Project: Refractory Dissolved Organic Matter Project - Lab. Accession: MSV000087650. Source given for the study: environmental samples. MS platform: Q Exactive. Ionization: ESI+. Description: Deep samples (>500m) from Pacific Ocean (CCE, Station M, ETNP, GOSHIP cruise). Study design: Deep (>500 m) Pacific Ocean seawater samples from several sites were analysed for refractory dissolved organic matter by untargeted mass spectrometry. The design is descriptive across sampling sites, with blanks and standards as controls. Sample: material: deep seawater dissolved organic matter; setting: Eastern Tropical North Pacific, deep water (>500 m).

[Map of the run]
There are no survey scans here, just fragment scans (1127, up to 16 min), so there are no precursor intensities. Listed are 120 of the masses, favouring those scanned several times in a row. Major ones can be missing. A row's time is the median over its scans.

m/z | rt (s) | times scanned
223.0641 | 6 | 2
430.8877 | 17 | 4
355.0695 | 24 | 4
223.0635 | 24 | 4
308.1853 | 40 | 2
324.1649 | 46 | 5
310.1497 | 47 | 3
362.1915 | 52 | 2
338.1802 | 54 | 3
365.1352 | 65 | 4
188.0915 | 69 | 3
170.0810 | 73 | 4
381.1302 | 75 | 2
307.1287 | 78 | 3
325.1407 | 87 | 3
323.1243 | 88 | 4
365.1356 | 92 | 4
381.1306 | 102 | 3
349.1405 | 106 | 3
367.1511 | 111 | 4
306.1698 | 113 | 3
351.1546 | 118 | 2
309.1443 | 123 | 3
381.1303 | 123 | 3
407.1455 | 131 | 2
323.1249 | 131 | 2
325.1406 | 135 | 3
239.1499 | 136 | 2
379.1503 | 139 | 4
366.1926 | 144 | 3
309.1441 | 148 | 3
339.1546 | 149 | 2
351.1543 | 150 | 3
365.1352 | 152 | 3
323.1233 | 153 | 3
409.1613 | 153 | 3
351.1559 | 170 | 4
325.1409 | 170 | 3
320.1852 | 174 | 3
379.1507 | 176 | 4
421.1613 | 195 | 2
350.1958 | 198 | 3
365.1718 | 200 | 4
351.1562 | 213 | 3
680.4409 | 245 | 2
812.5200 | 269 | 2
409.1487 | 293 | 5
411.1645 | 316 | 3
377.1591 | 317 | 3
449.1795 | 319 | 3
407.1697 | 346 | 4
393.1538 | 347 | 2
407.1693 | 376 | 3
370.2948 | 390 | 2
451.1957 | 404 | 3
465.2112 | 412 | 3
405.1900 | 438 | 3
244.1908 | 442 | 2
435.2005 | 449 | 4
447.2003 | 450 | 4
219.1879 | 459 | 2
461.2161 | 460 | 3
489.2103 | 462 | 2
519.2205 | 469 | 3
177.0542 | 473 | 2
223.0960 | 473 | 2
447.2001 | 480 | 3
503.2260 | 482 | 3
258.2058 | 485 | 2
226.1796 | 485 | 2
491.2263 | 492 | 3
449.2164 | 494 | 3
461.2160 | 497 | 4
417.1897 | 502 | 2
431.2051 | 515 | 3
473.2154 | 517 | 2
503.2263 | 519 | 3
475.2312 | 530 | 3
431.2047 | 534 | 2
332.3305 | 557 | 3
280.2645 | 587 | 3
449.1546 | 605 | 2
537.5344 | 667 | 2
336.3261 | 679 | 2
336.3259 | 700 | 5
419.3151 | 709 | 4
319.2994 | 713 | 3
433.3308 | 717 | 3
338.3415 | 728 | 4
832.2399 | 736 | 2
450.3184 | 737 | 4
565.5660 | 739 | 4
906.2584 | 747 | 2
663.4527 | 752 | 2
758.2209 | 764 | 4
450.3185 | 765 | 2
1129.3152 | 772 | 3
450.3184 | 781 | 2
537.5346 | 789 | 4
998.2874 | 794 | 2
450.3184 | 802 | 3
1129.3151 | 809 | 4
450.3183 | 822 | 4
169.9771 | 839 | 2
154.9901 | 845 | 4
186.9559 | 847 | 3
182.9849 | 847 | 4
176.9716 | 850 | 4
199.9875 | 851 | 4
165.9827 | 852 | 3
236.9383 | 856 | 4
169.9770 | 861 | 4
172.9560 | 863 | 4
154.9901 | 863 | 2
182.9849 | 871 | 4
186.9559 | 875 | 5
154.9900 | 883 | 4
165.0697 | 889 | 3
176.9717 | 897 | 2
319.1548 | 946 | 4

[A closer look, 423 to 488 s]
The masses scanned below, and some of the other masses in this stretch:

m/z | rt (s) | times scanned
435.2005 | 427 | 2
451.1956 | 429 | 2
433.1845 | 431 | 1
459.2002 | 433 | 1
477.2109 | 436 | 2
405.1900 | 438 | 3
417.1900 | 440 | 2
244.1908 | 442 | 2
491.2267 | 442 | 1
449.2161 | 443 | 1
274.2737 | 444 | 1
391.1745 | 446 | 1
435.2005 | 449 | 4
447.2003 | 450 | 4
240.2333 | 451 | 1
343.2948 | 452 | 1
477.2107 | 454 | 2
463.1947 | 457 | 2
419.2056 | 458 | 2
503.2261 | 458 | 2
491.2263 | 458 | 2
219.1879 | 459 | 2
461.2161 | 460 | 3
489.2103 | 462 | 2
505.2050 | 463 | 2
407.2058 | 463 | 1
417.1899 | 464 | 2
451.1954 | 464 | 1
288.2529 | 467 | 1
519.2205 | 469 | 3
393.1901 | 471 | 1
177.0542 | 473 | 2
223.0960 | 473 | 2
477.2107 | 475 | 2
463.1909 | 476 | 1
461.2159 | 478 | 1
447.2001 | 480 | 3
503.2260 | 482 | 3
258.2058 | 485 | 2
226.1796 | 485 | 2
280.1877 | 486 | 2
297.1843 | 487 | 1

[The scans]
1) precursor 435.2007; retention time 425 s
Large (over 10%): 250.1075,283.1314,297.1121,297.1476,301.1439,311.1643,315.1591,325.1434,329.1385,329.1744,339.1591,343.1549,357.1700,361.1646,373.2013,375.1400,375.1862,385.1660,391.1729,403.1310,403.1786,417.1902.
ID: Likely formula C23H30O8 ([M+H]+, ion C23H31O8+).

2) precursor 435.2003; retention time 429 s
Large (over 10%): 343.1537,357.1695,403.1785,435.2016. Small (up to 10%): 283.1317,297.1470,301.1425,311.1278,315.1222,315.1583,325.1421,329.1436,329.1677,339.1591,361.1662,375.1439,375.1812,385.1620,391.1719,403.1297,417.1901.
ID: Likely formula C23H30O8 ([M+H]+, ion C23H31O8+). (p = 0.87).
Peak assignments:
  283.1317 C18H19O3+ (loss of C5H12O5)
  297.1470 C19H21O3+ (loss of C4H10O5)
  301.1425 C18H21O4+ (loss of C5H10O4)
  315.1222 C18H19O5+ (loss of C5H12O3)
  315.1583 C19H23O4+ (loss of C4H8O4)
  325.1421 C20H21O4+
  343.1537 C20H23O5+ (loss of C3H8O3)
  357.1695 C21H25O5+ (loss of C2H6O3)
  385.1620 C22H25O6+
  417.1901 C23H29O7+ (loss of H2O)
  435.2016 C23H31O8+ (precursor)

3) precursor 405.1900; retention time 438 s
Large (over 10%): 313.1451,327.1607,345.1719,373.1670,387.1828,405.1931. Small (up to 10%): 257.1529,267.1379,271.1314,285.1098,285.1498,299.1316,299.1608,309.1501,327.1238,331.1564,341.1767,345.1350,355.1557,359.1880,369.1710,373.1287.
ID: No confident match or formula.

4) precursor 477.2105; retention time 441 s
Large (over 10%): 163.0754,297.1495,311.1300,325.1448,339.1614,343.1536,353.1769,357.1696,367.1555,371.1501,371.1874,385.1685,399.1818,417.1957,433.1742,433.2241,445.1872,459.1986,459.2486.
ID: Ion formula C25H33O9+; adduct and structure open. A better scan would help confirm this.

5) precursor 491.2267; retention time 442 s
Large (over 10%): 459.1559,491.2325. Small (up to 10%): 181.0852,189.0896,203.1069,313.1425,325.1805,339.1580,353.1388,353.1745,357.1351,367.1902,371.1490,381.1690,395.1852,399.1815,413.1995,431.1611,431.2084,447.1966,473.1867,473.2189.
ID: Best ion formula, uncertain: C26H35O9+.

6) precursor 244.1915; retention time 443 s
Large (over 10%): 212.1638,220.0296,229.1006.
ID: Ion formula C13H26NO3+; adduct and structure open. (p = 0.98).
Peak assignments:
  212.1638 C12H22NO2+ (loss of CH4O)

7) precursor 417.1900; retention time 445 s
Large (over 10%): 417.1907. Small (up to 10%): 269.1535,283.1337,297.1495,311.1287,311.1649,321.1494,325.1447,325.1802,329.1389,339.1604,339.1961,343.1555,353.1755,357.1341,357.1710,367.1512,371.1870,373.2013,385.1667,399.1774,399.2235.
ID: Best ion formula, uncertain: C23H29O7+. A better scan would help confirm this.

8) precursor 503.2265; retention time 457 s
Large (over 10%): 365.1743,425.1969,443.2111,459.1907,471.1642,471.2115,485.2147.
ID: Best ion formula, uncertain: C27H35O9+. A better scan would help confirm this.

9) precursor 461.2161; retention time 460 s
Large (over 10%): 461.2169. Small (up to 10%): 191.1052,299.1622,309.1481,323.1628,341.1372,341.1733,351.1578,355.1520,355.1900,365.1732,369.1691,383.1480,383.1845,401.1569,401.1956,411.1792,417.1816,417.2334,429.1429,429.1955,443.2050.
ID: Likely formula C25H32O8 ([M+H]+, ion C25H33O8+). (p = 0.84).
Peak assignments:
  191.1052 C12H15O2+
  299.1622 C19H23O3+ (loss of C6H10O5)
  309.1481 C20H21O3+ (loss of C5H12O5)
  323.1628 C21H23O3+ (loss of C4H10O5)
  341.1372 C20H21O5+ (loss of C5H12O3)
  341.1733 C21H25O4+ (loss of C4H8O4)
  351.1578 C22H23O4+
  355.1520 C21H23O5+ (loss of C4H10O3)
  355.1900 C22H27O4+ (loss of C3H6O4)
  365.1732 C23H25O4+
  369.1691 C22H25O5+ (loss of C3H8O3)
  383.1480 C22H23O6+
  383.1845 C23H27O5+ (loss of C2H6O3)
  401.1569 C22H25O7+ (loss of C3H8O)
  401.1956 C23H29O6+ (loss of C2H4O2)
  411.1792 C24H27O6+
  443.2050 C25H31O7+ (loss of H2O)
  461.2169 C25H33O8+ (precursor)

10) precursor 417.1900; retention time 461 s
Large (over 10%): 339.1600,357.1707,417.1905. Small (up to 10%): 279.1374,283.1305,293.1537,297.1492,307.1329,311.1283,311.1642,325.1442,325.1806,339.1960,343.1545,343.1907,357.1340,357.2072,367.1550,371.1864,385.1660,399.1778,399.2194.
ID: Best ion formula, uncertain: C23H29O7+. This ion alone may not settle the call.

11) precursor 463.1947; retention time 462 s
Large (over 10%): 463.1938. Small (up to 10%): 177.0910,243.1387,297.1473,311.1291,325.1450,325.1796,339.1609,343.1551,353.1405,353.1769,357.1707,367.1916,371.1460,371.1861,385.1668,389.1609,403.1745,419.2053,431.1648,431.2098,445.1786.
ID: Ion formula C24H31O9+; adduct and structure open. A better scan would help confirm this.

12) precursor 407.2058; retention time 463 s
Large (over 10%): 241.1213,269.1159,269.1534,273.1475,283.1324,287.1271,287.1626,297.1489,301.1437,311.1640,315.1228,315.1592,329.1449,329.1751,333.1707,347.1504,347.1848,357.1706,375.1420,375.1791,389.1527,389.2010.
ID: Likely formula C22H30O7 ([M+H]+, ion C22H31O7+).

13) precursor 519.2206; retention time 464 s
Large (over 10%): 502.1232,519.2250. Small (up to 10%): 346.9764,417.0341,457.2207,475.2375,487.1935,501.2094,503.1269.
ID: Losses from the precursor: H2O to 501.2094, CH4O to 487.1935.

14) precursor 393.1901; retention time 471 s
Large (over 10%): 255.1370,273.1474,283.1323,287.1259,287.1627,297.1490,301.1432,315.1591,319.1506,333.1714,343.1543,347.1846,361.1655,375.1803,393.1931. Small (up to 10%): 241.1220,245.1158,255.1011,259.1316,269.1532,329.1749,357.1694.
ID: Losses from the precursor: CH2O2 to 347.1846.

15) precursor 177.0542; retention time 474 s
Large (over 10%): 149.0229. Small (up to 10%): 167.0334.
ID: Tentatively Monoethyl phthalate, CCOC(=O)c1ccccc1C(=O)O (C10H10O4, [M+H-H2O]+). (p = 0.63).
Chance of each structure for C10H10O4 [M+H-H2O]+:
  Monoethyl phthalate, CCOC(=O)c1ccccc1C(=O)O: 0.63
  something else: 0.37
Peak assignments:
  149.0229 C8H5O3+ (loss of C2H4)

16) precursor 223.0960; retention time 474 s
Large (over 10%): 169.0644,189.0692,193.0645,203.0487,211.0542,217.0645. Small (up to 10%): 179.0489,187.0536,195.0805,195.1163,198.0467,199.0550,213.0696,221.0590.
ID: Ion formula C12H15O4+; adduct and structure open. A better scan would help confirm this.

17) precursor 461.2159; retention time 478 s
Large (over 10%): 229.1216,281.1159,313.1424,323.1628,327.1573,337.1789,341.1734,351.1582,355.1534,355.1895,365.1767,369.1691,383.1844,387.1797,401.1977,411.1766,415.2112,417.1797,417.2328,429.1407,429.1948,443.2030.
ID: Best ion formula, uncertain: C25H33O8+. (p = 0.61).
Peak assignments:
  229.1216 C15H17O2+
  281.1159 C18H17O3+ (loss of C7H16O5)
  313.1424 C19H21O4+ (loss of C6H12O4)
  323.1628 C21H23O3+ (loss of C4H10O5)
  327.1573 C20H23O4+ (loss of C5H10O4)
  337.1789 C22H25O3+ (loss of C3H8O5)
  341.1734 C21H25O4+ (loss of C4H8O4)
  351.1582 C22H23O4+
  355.1534 C21H23O5+ (loss of C4H10O3)
  355.1895 C22H27O4+ (loss of C3H6O4)
  369.1691 C22H25O5+ (loss of C3H8O3)
  383.1844 C23H27O5+ (loss of C2H6O3)
  387.1797 C22H27O6+ (loss of C3H6O2)
  415.2112 C24H31O6+ (loss of CH2O2)
  443.2030 C25H31O7+ (loss of H2O)

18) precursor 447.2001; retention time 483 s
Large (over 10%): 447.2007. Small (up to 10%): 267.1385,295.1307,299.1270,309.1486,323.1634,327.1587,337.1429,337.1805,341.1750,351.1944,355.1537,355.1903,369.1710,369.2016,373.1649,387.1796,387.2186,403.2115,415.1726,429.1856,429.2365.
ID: Best ion formula, uncertain: C24H31O8+. A better scan would help confirm this. (p = 0.70).
Chance of each structure for C24H30O8 [M+H]+:
  COC(=O)C1C(O)C2=CC(=O)CCC2(C)C23OC2CC2(C)C(CCC24CC(O)C(=O)O4)C13: 0.13
  something else: 0.87
Peak assignments:
  295.1307 C19H19O3+ (loss of C5H12O5)
  299.1270 C18H19O4+ (loss of C6H12O4)
  323.1634 C21H23O3+ (loss of C3H8O5)
  327.1587 C20H23O4+ (loss of C4H8O4)
  337.1429 C21H21O4+
  351.1944 C23H27O3+ (loss of CH4O5)
  355.1537 C21H23O5+ (loss of C3H8O3)
  387.1796 C22H27O6+ (loss of C2H4O2)
  415.1726 C23H27O7+ (loss of CH4O)
  447.2007 C24H31O8+ (precursor)

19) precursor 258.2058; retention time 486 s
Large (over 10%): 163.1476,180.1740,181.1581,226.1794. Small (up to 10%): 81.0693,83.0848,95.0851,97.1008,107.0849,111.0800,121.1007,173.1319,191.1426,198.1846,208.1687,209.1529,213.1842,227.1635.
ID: Likely formula C14H27NO3 ([M+H]+, ion C14H28NO3+). (p = 0.98). Likely class: Fatty Acyls.
Chance of each structure for C14H27NO3 [M+H]+:
  COC(=O)CCCCCCCCCCCC(N)=O (in silico): 0.09
  14-amino-14-oxotetradecanoic acid, NC(=O)CCCCCCCCCCCCC(=O)O (in silico): 0.03
  something else: 0.88
Peak assignments:
  163.1476 C12H19+
  173.1319 C13H17+
  180.1740 C12H22N+ (loss of C2H6O3)
  181.1581 C12H21O+ (loss of C2H7NO2)
  198.1846 C12H24NO+ (loss of C2H4O2)
  208.1687 C13H22NO+
  226.1794 C13H24NO2+ (loss of CH4O)

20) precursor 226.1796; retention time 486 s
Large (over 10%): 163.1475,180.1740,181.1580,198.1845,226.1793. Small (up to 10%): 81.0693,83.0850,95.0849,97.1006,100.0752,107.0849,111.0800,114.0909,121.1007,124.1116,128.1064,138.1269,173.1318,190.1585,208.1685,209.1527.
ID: Ion formula C13H24NO2+; adduct and structure open. (p = 1.00).
Peak assignments:
  81.0693 C6H9+ (loss of C7H15NO2)
  83.0850 C6H11+ (loss of C7H13NO2)
  95.0849 C7H11+ (loss of C6H13NO2)
  97.1006 C7H13+ (loss of C6H11NO2)
  100.0752 C5H10NO+ (loss of C8H14O)
  107.0849 C8H11+ (loss of C5H13NO2)
  111.0800 C7H11O+ (loss of C6H13NO)
  114.0909 C6H12NO+ (loss of C7H12O)
  121.1007 C9H13+ (loss of C4H11NO2)
  124.1116 C8H14N+ (loss of C5H10O2)
  128.1064 C7H14NO+ (loss of C6H10O)
  138.1269 C9H16N+ (loss of C4H8O2)
  163.1475 C12H19+ (loss of CH5NO2)
  173.1318 C13H17+ (loss of 2 H2O + NH3)
  180.1740 C12H22N+ (loss of CH2O2)
  181.1580 C12H21O+ (loss of CH3NO)
  190.1585 C13H20N+ (loss of 2 H2O)
  198.1845 C12H24NO+ (loss of CO)
  208.1685 C13H22NO+ (loss of H2O)
  209.1527 C13H21O2+ (loss of NH3)
  226.1793 C13H24NO2+ (precursor)

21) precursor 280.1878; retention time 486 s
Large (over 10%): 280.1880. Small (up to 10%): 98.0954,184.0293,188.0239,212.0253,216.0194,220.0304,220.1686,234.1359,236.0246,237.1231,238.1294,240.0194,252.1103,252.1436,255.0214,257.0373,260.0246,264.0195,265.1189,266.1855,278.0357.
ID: Comes out with scan 19, and together they fit one molecule, C14H27NO3, as [M+H]+ there and [M+Na]+ here. That would make the ion C14H27NNaO3+.

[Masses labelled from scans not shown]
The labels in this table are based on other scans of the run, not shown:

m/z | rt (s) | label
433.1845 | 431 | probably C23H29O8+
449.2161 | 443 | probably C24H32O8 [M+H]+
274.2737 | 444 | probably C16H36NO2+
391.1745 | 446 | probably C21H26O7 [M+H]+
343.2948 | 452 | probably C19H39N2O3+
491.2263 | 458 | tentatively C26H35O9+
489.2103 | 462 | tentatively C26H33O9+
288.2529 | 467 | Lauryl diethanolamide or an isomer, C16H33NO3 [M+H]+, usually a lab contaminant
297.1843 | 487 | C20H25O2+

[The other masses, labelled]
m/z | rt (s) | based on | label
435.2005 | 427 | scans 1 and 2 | probably C23H30O8 [M+H]+
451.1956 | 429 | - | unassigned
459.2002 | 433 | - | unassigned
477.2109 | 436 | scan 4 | probably C25H33O9+
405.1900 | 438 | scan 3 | unassigned
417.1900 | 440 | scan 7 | tentatively C23H29O7+
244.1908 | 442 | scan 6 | C13H26NO3+
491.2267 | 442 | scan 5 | tentatively C26H35O9+
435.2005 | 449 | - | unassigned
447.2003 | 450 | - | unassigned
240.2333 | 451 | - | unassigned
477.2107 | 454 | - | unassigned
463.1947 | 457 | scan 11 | probably C24H31O9+
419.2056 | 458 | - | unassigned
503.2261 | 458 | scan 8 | tentatively C27H35O9+
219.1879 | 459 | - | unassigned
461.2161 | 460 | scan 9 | probably C25H32O8 [M+H]+
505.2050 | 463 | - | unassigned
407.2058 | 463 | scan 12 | probably C22H30O7 [M+H]+
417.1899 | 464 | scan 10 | tentatively C23H29O7+
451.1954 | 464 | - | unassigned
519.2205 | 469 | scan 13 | unassigned
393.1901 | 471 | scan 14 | unassigned
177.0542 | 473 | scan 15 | tentatively Monoethyl phthalate, C10H10O4 [M+H-H2O]+, usually a lab contaminant
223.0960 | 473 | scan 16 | probably C12H15O4+
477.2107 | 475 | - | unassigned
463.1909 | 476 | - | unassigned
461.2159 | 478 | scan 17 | tentatively C25H33O8+
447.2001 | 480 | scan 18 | tentatively C24H31O8+
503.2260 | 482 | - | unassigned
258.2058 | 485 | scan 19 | probably C14H27NO3 [M+H]+
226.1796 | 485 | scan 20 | C13H24NO2+
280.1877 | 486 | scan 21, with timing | probably [M+Na]+ of the molecule that gives 258.2058 (C14H27NO3)

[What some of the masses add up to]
- At 485 s, 2 masses probably come from one molecule, C14H27NO3: 258.2058 [M+H]+ and 280.1877 [M+Na]+.